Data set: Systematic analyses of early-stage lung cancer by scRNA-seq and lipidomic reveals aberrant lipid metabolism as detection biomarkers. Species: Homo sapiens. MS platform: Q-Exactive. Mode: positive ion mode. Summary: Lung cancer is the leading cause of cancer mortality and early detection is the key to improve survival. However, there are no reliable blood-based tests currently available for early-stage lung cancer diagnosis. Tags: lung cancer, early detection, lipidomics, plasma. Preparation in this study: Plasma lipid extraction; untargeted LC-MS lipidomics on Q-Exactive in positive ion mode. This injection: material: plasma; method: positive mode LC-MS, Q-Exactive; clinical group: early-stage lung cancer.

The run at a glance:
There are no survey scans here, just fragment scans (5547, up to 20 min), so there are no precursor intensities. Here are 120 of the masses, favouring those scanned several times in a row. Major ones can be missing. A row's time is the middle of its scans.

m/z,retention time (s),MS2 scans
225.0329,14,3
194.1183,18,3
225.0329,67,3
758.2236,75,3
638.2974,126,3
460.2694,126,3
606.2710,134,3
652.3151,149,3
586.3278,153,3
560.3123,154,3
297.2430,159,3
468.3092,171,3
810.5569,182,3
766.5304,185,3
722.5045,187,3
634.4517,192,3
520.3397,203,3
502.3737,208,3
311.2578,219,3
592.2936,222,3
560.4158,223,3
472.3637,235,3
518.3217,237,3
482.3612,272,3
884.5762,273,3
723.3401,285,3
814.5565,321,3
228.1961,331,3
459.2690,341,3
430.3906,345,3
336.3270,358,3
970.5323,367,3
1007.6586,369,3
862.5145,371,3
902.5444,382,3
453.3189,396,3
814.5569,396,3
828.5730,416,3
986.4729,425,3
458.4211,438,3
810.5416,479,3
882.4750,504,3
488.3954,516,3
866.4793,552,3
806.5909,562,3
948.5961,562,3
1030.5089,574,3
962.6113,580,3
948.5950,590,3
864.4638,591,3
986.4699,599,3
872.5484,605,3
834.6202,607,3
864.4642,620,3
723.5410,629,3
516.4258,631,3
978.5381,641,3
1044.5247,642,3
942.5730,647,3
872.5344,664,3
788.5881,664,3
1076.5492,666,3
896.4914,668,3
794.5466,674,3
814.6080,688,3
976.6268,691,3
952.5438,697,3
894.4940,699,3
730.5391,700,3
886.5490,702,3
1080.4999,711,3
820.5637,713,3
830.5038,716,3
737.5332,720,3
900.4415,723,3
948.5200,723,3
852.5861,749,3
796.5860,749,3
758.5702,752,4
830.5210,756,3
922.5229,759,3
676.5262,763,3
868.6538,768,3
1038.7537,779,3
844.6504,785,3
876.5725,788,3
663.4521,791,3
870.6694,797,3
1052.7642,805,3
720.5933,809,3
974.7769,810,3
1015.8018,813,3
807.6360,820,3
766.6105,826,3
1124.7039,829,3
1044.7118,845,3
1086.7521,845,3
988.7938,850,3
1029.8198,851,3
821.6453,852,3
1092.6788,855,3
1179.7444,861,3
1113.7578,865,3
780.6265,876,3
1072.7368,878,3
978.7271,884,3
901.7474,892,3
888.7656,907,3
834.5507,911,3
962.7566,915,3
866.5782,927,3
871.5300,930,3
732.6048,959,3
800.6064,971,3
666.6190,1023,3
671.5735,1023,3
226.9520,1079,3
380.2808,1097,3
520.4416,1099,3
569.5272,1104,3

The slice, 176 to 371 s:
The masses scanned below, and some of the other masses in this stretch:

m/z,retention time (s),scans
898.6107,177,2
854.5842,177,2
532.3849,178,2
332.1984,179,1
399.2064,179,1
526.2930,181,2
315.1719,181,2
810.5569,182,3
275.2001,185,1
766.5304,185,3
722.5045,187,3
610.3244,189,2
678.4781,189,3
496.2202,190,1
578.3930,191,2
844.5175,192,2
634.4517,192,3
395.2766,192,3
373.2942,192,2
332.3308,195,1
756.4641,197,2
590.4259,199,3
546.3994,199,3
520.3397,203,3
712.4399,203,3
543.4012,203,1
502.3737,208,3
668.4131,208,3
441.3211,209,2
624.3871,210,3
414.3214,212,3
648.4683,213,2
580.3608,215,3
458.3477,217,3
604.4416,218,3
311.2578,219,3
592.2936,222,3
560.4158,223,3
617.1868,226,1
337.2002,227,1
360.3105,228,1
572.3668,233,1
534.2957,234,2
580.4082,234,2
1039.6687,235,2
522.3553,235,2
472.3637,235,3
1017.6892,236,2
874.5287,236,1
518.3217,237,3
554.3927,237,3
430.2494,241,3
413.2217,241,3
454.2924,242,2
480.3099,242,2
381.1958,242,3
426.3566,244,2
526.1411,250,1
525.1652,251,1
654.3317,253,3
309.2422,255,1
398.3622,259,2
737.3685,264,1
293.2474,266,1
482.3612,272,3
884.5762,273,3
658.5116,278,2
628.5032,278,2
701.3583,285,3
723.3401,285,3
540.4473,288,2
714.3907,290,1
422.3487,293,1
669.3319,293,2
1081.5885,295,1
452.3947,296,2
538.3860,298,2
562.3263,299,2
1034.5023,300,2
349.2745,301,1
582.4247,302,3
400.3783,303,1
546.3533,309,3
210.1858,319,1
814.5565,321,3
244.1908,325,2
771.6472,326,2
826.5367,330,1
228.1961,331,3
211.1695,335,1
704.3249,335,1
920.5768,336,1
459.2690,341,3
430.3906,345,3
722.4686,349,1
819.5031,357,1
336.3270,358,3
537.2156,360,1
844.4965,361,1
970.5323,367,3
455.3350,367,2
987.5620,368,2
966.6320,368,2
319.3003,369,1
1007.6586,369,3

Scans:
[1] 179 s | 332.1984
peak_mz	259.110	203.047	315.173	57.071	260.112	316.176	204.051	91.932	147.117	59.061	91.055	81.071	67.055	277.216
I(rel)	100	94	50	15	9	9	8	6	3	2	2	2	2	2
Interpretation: Likely formula C16H27O4P ([M+NH4]+, ion C16H31NO4P+). (p = 0.98).
Peaks:
315.173 = C16H28O4P+ (loss of NH3)
259.110 = C12H20O4P+ (loss of C4H11N)
203.047 = C8H12O4P+
57.071 = C4H9+
Ranked candidates for C16H27O4P [M+NH4]+:
0.06 COP(=O)(OC)Oc1ccc(C(C)(C)C)cc1C(C)(C)C (in silico)
0.05 COP(=O)(OC)Oc1cc(C(C)(C)C)cc(C(C)(C)C)c1 (in silico)
0.03 COP(=O)(OC)c1cc(C(C)(C)C)c(O)c(C(C)(C)C)c1 (in silico)
0.86 something else

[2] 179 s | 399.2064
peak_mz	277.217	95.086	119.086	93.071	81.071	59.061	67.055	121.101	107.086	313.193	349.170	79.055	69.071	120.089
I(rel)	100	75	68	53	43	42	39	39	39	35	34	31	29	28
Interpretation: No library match. Tentative formulas, best first: C18H31N4O4S+ 0.26. By mass alone: 121.101 C9H13+, 119.086 C9H11+, 107.086 C8H11+, 95.086 C7H11+, 93.071 C7H9+, 81.071 C6H9+, 79.055 C6H7+, 69.071 C5H9+, 67.055 C5H7+, 59.061 C2H7N2+.

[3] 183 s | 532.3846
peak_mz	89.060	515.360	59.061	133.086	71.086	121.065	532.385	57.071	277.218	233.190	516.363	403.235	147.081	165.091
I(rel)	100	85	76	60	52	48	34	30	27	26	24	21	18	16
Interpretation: [M+NH4]+ of C28H50O8, probably CC(C)(C)CC(C)(C)c1ccc(OCCOCCOCCOCCOCCOCCOCCO)cc1. (p = 0.71). Likely class: Benzene and substituted derivatives.
Peaks:
532.385 = precursor
515.360 = C28H51O8+ (loss of NH3)
403.235 = C20H35O8+ from *c1ccc(OCCOCCOCCOCCOCCOCCOCCO)cc1
277.218 = C18H29O2+ from *CCOCCOc1ccc(C(C)(C)CC(C)(C)C)cc1
233.190 = C16H25O+ from *CCOc1ccc(C(C)(C)CC(C)(C)C)cc1
165.091 = C10H13O2+
147.081 = C10H11O+
121.065 = C8H9O+
71.086 = C5H11+ from *CC(C)(C)C
57.071 = C4H9+ from *C(C)(C)C
Ranked candidates for C28H50O8 [M+NH4]+:
0.71 CC(C)(C)CC(C)(C)c1ccc(OCCOCCOCCOCCOCCOCCOCCO)cc1
0.06 CCCCCCCCc1ccc(OCCOCCOCCOCCOCCOCCOCCO)cc1
0.23 something else

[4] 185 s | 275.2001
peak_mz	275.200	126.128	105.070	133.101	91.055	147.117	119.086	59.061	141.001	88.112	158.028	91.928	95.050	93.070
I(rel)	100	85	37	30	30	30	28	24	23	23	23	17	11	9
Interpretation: Ion formula C18H27O2+; adduct and structure open. May be an in-source fragment.

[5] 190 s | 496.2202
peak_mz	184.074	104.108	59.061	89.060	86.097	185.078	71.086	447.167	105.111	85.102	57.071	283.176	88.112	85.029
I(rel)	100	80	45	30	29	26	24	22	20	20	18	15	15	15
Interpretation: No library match. Formula: undetermined. By mass alone: 104.108 C5H14NO+, 89.060 C4H9O2+, 88.112 C5H14N+, 86.097 C5H12N+, 85.102 C6H13+, 85.029 C4H5O2+, 71.086 C5H11+, 59.061 C2H7N2+, 57.071 C4H9+.

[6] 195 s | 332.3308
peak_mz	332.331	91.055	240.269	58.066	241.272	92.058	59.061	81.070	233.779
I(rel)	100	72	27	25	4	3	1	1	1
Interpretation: [M]+ of C23H42N: Benzyl-dimethyl-tetradecylammonium, CCCCCCCCCCCCCC[N+](C)(C)Cc1ccccc1, or an isomer much like it. (p = 0.97). Likely class: Benzene and substituted derivatives.
Peaks:
332.331 = precursor
240.269 = C16H34N+ (loss of C7H8)
91.055 = C7H7+
58.066 = C3H8N+

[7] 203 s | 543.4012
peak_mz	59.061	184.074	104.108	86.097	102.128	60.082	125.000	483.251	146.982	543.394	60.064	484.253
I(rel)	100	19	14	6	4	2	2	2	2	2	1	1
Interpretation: Ion formula C29H55N2O7+; adduct and structure open. Another ion of the same compound would help confirm this. (p = 0.94).
Peaks:
104.108 = C5H14NO+
102.128 = C6H16N+
86.097 = C5H12N+
59.061 = C2H7N2+

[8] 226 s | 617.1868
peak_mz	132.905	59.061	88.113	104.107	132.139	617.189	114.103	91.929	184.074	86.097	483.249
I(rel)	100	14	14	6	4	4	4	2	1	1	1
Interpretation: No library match. Formula: undetermined. By mass alone: 104.107 C5H14NO+, 88.113 C5H14N+, 59.061 C2H7N2+.

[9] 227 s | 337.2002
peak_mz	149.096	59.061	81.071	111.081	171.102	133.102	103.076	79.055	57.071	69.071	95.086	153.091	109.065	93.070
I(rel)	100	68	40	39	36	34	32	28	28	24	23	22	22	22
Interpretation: Likely formula C19H28O5 ([M+H]+, ion C19H29O5+). (p = 0.89).
Peaks:
171.102 = C9H15O3+
153.091 = C9H13O2+
149.096 = C10H13O+
133.102 = C10H13+
111.081 = C7H11O+
109.065 = C7H9O+
103.076 = C5H11O2+
95.086 = C7H11+
93.070 = C7H9+
81.071 = C6H9+
79.055 = C6H7+
69.071 = C5H9+
57.071 = C4H9+

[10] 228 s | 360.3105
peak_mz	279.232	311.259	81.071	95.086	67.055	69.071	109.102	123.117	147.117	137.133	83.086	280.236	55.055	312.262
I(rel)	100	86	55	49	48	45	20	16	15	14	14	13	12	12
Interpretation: Tentative composition C20H42NO4+. (p = 0.56).
Peaks:
311.259 = C19H35O3+
279.232 = C18H31O2+
147.117 = C11H15+
137.133 = C10H17+
123.117 = C9H15+
109.102 = C8H13+
95.086 = C7H11+
83.086 = C6H11+
81.071 = C6H9+
69.071 = C5H9+
67.055 = C5H7+
55.055 = C4H7+

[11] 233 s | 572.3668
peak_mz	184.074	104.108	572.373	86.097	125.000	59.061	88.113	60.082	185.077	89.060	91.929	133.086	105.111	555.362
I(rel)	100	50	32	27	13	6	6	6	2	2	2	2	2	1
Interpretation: Lipid LPC 22:4 (C30H54NO7P, [M+H]+); chains and positions are not fixed. (p = 0.95).
Peaks:
572.373 = precursor
125.000 = C2H6O4P+
104.108 = C5H14NO+
88.113 = C5H14N+
86.097 = C5H12N+
60.082 = C3H10N+

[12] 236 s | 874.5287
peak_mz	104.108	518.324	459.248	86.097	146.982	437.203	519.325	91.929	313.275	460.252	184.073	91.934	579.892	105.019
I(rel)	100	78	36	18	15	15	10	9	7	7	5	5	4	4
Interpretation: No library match. Formula: undetermined. By mass alone: 104.108 C5H14NO+, 86.097 C5H12N+.

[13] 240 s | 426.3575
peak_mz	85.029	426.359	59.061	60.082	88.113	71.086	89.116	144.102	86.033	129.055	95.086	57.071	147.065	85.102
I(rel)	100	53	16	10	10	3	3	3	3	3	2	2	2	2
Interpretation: CAR 18:1, C25H47NO4, [M+H]+ (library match). The chain is known only by its carbons and double bonds. Class: acylcarnitine.
Peaks:
426.359 = precursor
144.102 = C7H14NO2+
95.086 = C7H11+
85.029 = C4H5O2+
71.086 = C5H11+
60.082 = C3H10N+
57.071 = C4H9+

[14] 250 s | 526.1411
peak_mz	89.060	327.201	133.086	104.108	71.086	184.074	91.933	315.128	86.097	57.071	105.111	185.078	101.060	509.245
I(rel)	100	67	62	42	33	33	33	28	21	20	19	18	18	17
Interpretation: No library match. Formula: undetermined. By mass alone: 104.108 C5H14NO+, 89.060 C4H9O2+, 86.097 C5H12N+, 71.086 C5H11+, 57.071 C4H9+.

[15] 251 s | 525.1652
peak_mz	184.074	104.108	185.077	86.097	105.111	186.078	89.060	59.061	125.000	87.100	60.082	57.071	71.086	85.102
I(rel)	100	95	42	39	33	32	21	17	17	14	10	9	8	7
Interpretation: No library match. Formula: undetermined. By mass alone: 104.108 C5H14NO+, 89.060 C4H9O2+, 86.097 C5H12N+, 85.102 C6H13+, 71.086 C5H11+, 60.082 C3H10N+, 59.061 C2H7N2+, 57.071 C4H9+.

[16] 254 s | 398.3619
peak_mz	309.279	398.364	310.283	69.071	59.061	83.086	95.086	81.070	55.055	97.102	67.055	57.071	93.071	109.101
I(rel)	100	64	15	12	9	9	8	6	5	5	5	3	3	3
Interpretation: Ion formula C24H48NO3+; adduct and structure open. (p = 1.00). Likely class: Fatty Acyls.
Peaks:
398.364 = precursor
309.279 = C20H37O2+ (loss of C4H11NO)
97.102 = C7H13+
95.086 = C7H11+
83.086 = C6H11+
81.070 = C6H9+
69.071 = C5H9+
67.055 = C5H7+
55.055 = C4H7+
Ranked candidates for C24H48NO3 [M]+:
0.46 CCCCCCCCC=CCCCCCCCC(=O)OCC[N+](C)(C)CCO
0.54 something else

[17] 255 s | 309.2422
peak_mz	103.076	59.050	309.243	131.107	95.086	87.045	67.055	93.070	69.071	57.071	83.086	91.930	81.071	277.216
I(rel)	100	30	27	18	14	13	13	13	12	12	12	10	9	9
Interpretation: Tentative composition C19H33O3+. (p = 0.74).
Peaks:
309.243 = precursor
277.216 = C18H29O2+ (loss of CH4O)
131.107 = C7H15O2+
103.076 = C5H11O2+
95.086 = C7H11+
93.070 = C7H9+
87.045 = C4H7O2+
83.086 = C6H11+
81.071 = C6H9+
69.071 = C5H9+
67.055 = C5H7+
59.050 = C3H7O+
57.071 = C4H9+

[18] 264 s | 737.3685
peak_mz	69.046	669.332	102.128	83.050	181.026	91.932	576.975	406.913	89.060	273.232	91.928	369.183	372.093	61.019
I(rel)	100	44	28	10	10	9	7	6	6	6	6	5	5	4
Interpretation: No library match. Formula: undetermined. By mass alone: 102.128 C6H16N+, 89.060 C4H9O2+, 69.046 C3H5N2+.

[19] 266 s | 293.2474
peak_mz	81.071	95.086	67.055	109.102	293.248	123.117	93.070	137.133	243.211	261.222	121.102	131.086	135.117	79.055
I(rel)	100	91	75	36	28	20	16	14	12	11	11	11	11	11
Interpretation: Ion formula C19H33O2+; adduct and structure open. (p = 1.00). Likely class: Fatty Acyls.
Peaks:
293.248 = precursor
261.222 = C18H29O+ (loss of CH4O)
243.211 = C18H27+
137.133 = C10H17+
135.117 = C10H15+
131.086 = C10H11+
123.117 = C9H15+
121.102 = C9H13+
109.102 = C8H13+
95.086 = C7H11+
93.070 = C7H9+
81.071 = C6H9+
79.055 = C6H7+
67.055 = C5H7+

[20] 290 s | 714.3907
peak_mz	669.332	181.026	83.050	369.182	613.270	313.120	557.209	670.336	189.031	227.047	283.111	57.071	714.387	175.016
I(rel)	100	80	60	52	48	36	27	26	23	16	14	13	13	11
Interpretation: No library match. Formula: undetermined. Losses from the precursor: C2H7N to 669.332. By mass alone: 57.071 C4H9+.

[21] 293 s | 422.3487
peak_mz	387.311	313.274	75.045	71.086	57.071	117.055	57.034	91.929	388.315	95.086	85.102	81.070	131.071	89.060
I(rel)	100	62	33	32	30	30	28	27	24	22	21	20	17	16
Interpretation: Likely formula C22H44O6 ([M+NH4]+, ion C22H48NO6+). (p = 0.99). Likely class: Glycerolipids.
Peaks:
387.311 = C22H43O5+ (loss of H2O + NH3)
313.274 = C19H37O3+
131.071 = C6H11O3+
117.055 = C5H9O3+
95.086 = C7H11+
85.102 = C6H13+
81.070 = C6H9+
75.045 = C3H7O2+
71.086 = C5H11+
57.071 = C4H9+
57.034 = C3H5O+

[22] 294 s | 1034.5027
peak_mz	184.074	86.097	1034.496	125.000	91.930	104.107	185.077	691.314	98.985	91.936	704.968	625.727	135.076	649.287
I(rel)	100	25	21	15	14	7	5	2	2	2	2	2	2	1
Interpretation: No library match. Formula: undetermined. By mass alone: 104.107 C5H14NO+, 86.097 C5H12N+.

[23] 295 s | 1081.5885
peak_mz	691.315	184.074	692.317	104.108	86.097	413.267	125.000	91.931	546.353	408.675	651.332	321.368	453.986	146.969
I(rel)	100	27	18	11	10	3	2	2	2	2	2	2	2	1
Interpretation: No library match. Formula: undetermined. By mass alone: 104.108 C5H14NO+, 86.097 C5H12N+.

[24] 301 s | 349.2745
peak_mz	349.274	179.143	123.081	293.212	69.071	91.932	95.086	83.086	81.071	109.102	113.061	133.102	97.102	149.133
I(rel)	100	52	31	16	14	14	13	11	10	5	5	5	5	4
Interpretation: Likely formula C22H36O3 ([M+H]+, ion C22H37O3+). (p = 0.76).
Peaks:
349.274 = precursor
293.212 = C18H29O3+ (loss of C4H8)
179.143 = C12H19O+
149.133 = C11H17+
133.102 = C10H13+
123.081 = C8H11O+
113.061 = C6H9O2+
109.102 = C8H13+
97.102 = C7H13+
95.086 = C7H11+
83.086 = C6H11+
81.071 = C6H9+
69.071 = C5H9+
Ranked candidates for C22H36O3 [M+H]+:
0.38 12,15-Epoxy-13,14-dimethyleicosa-10,12,14-trienoic acid, CCCCCc1oc(C=CCCCCCCCCC(=O)O)c(C)c1C
0.62 something else

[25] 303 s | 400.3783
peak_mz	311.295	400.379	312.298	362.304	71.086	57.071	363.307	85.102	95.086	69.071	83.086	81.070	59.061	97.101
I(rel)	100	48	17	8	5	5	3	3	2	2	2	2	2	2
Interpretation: Ion formula C24H50NO3+; adduct and structure open. (p = 0.98).
Peaks:
400.379 = precursor
311.295 = C20H39O2+ (loss of C4H11NO)
71.086 = C5H11+
57.071 = C4H9+
Ranked candidates for C24H50NO3 [M]+:
0.42 2-hydroxyethyl-dimethyl-(2-octadecanoyloxyethyl)azanium, CCCCCCCCCCCCCCCCCC(=O)OCC[N+](C)(C)CCO
0.58 something else

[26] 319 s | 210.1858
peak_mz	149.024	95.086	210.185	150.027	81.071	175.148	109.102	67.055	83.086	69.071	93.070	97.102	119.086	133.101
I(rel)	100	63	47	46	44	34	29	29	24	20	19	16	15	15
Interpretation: Ion formula C13H24NO+; adduct and structure open. (p = 1.00).
Peaks:
210.185 = precursor
175.148 = C13H19+ (loss of H2O + NH3)
133.101 = C10H13+
109.102 = C8H13+
97.102 = C7H13+
95.086 = C7H11+
93.070 = C7H9+
83.086 = C6H11+
81.071 = C6H9+
69.071 = C5H9+
67.055 = C5H7+

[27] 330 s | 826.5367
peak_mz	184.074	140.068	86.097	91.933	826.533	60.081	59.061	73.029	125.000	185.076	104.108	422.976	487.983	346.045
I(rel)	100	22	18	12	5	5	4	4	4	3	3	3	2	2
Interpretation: Fragments are those of a phosphatidylcholine. Mass fits PC 40:10, C48H76NO8P, as [M+H]+.
Peaks:
826.533 = precursor
86.097 = C5H12N+
73.029 = C3H5O2+
60.081 = C3H10N+

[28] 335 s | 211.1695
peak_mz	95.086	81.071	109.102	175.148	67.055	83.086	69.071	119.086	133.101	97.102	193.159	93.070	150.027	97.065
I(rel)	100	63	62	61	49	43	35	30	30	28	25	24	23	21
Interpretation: Ion formula C13H23O2+; adduct and structure open. (p = 1.00).
Peaks:
193.159 = C13H21O+ (loss of H2O)
175.148 = C13H19+ (loss of 2 H2O)
133.101 = C10H13+
109.102 = C8H13+
97.102 = C7H13+
97.065 = C6H9O+
95.086 = C7H11+
93.070 = C7H9+
83.086 = C6H11+
81.071 = C6H9+
69.071 = C5H9+
67.055 = C5H7+

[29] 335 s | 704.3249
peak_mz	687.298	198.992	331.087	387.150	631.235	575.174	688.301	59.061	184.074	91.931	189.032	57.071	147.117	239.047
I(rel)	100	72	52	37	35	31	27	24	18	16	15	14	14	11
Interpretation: Level 4: C38H44F2N5O6+.
Peaks:
687.298 = C38H41F2N4O6+ (loss of NH3)
631.235 = C34H33F2N4O6+ (loss of C4H11N)
575.174 = C30H25F2N4O6+
147.117 = C11H15+
59.061 = C2H7N2+
57.071 = C4H9+

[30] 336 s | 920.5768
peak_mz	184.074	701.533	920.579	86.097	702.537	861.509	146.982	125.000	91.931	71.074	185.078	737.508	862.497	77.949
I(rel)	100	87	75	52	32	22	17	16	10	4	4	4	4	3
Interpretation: Tentative composition C52H84NNaO9P+. Another ion of the same compound would help confirm this. (p = 0.79).
Peaks:
920.579 = precursor
861.509 = C49H75NaO9P+ (loss of C3H9N)
146.982 = C2H5NaO4P+
86.097 = C5H12N+

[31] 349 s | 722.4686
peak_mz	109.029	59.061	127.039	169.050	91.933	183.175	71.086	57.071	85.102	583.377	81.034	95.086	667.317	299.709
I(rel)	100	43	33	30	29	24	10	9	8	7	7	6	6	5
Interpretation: Likely formula C36H64O13 ([M+NH4]+, ion C36H68NO13+). (p = 0.94). Likely class: Saccharolipids.
Peaks:
183.175 = C12H23O+
169.050 = C8H9O4+
127.039 = C6H7O3+
109.029 = C6H5O2+
95.086 = C7H11+
85.102 = C6H13+
81.034 = C5H5O+
71.086 = C5H11+
57.071 = C4H9+

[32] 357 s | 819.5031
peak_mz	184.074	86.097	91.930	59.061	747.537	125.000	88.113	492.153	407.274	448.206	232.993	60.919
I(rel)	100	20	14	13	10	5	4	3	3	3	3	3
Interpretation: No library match. Formula: undetermined. By mass alone: 86.097 C5H12N+, 59.061 C2H7N2+.

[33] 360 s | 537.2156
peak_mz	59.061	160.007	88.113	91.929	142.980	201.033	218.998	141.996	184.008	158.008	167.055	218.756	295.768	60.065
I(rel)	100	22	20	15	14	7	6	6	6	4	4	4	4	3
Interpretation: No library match. Formula: undetermined. By mass alone: 88.113 C5H14N+, 59.061 C2H7N2+.

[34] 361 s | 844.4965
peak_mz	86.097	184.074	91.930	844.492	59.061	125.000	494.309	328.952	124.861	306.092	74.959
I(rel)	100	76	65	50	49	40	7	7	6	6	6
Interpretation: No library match. Formula: undetermined. By mass alone: 86.097 C5H12N+, 59.061 C2H7N2+.

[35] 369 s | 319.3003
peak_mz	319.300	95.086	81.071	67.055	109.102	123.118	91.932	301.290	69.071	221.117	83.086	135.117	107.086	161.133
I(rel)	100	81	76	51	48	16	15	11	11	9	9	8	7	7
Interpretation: Ion formula C22H39O+; adduct and structure open. (p = 1.00). Likely class: Fatty Acyls.
Peaks:
319.300 = precursor
301.290 = C22H37+ (loss of H2O)
161.133 = C12H17+
135.117 = C10H15+
123.118 = C9H15+
109.102 = C8H13+
107.086 = C8H11+
95.086 = C7H11+
83.086 = C6H11+
81.071 = C6H9+
69.071 = C5H9+
67.055 = C5H7+

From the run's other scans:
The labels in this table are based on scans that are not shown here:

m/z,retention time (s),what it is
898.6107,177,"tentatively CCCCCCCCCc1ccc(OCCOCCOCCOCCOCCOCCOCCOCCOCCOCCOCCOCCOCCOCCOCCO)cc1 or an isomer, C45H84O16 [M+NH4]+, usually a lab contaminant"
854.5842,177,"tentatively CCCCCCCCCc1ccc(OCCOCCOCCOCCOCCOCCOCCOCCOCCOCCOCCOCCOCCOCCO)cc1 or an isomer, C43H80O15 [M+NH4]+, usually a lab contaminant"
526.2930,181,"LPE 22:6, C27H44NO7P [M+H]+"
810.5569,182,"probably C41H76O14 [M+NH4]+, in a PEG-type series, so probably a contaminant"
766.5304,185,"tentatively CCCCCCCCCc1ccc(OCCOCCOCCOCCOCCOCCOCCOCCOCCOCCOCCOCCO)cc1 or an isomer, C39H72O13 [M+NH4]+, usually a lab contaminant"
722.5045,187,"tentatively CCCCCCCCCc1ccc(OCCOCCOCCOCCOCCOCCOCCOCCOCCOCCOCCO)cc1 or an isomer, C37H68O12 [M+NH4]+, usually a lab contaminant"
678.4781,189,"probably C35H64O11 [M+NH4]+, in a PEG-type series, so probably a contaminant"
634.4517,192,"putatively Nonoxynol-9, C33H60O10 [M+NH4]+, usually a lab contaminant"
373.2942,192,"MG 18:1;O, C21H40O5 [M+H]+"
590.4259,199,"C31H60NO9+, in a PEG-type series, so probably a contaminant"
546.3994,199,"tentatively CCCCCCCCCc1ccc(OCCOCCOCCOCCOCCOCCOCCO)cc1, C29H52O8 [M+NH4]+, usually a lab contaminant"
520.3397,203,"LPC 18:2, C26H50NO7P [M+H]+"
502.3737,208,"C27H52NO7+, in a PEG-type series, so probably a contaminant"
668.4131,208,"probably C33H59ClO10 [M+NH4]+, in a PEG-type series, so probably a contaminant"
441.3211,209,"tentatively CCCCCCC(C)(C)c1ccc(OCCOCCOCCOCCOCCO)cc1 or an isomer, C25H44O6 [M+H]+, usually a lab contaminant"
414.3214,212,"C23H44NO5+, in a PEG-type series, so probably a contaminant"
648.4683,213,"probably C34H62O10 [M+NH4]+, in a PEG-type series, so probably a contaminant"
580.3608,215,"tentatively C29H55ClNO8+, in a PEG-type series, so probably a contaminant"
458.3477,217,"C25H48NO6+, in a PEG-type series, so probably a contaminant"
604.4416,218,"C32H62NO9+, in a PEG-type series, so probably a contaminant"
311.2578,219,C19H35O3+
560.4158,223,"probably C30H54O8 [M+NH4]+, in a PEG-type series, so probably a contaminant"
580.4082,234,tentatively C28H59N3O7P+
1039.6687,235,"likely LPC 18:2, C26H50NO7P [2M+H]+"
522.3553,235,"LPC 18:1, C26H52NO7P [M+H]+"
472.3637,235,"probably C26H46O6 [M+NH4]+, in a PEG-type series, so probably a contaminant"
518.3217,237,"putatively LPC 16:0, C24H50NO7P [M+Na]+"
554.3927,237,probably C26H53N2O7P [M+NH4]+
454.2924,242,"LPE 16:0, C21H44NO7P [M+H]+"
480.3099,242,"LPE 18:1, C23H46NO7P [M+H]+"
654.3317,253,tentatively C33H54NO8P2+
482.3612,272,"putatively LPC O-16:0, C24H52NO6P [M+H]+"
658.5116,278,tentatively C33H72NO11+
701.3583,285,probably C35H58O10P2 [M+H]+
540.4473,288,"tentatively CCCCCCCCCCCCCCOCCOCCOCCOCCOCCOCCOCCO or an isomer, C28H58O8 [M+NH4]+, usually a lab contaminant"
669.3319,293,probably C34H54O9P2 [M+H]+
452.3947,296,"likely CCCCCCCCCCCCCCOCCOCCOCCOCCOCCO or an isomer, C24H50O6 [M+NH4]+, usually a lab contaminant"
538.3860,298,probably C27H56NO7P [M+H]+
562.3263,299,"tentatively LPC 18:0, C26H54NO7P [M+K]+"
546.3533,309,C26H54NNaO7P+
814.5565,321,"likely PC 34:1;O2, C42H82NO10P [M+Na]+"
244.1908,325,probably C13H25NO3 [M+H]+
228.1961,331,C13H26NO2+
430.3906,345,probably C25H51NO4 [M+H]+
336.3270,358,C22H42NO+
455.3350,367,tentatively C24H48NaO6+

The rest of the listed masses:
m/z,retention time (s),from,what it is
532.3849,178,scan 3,"likely CC(C)(C)CC(C)(C)c1ccc(OCCOCCOCCOCCOCCOCCOCCO)cc1, C28H50O8 [M+NH4]+, usually a lab contaminant"
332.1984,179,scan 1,probably C16H27O4P [M+NH4]+
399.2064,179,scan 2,unknown
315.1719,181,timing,probably [M+H]+ of the molecule that gives 332.1984 (C16H27O4P)
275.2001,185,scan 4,probably C18H27O2+
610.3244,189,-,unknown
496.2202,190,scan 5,unknown
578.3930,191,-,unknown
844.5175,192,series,"likely a PEG-type polymer or detergent, one of a series with steps of C2H4O"
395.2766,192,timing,probably [M+Na]+ of the molecule that gives 373.2942 (MG 18:1;O)
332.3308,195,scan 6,"Benzyl-dimethyl-tetradecylammonium or an isomer, C23H42N [M]+, usually a lab contaminant"
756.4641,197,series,"likely a PEG-type polymer or detergent, one of a series with steps of C2H4O"
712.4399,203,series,"likely a PEG-type polymer or detergent, one of a series with steps of C2H4O"
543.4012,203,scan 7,probably C29H55N2O7+
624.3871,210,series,"likely a PEG-type polymer or detergent, one of a series with steps of C2H4O"
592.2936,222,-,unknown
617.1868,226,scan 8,unknown
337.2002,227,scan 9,probably C19H28O5 [M+H]+
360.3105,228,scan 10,tentatively C20H42NO4+
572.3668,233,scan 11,"LPC 22:4, C30H54NO7P [M+H]+"
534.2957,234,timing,probably [M+K]+ of the molecule that gives 518.3217 (putatively LPC 16:0)
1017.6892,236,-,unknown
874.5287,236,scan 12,unknown
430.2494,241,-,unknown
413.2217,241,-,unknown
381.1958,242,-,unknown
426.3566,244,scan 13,"putatively CAR 18:1, C25H47NO4 [M+H]+"
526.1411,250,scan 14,unknown
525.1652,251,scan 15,unknown
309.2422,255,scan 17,tentatively C19H33O3+
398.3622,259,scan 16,C24H48NO3+
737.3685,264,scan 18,unknown
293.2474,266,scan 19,C19H33O2+
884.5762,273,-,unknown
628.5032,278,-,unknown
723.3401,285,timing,probably [M+Na]+ of the molecule that gives 701.3583 (C35H58O10P2)
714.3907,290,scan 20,unknown
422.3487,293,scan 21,probably C22H44O6 [M+NH4]+
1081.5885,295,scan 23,unknown
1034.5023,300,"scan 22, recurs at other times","unknown (perhaps background, or a peak's tail)"
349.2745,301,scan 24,probably C22H36O3 [M+H]+
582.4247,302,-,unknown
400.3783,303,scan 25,C24H50NO3+
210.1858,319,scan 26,C13H24NO+
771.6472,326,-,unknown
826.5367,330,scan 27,"PC 40:10, C48H76NO8P [M+H]+"
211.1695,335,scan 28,C13H23O2+
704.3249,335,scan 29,C38H44F2N5O6+
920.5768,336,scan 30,tentatively C52H84NNaO9P+
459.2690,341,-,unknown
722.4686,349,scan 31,probably C36H64O13 [M+NH4]+
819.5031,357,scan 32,unknown
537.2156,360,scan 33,unknown
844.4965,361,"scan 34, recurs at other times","unknown (perhaps background, or a peak's tail)"
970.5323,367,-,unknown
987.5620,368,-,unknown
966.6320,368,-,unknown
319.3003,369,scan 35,C22H39O+
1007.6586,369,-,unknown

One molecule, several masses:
- At 179 s, 2 masses probably come from one molecule, C16H27O4P: 332.1984 [M+NH4]+ and 315.1719 [M+H]+.
- At 192 s, 2 masses probably come from one molecule, MG 18:1;O (C21H40O5): 373.2942 [M+H]+ and 395.2766 [M+Na]+.
- At 237 s, 2 masses probably come from one molecule, putatively LPC 16:0 (C24H50NO7P): 518.3217 [M+Na]+ and 534.2957 [M+K]+.
- At 285 s, 2 masses probably come from one molecule, C35H58O10P2: 701.3583 [M+H]+ and 723.3401 [M+Na]+.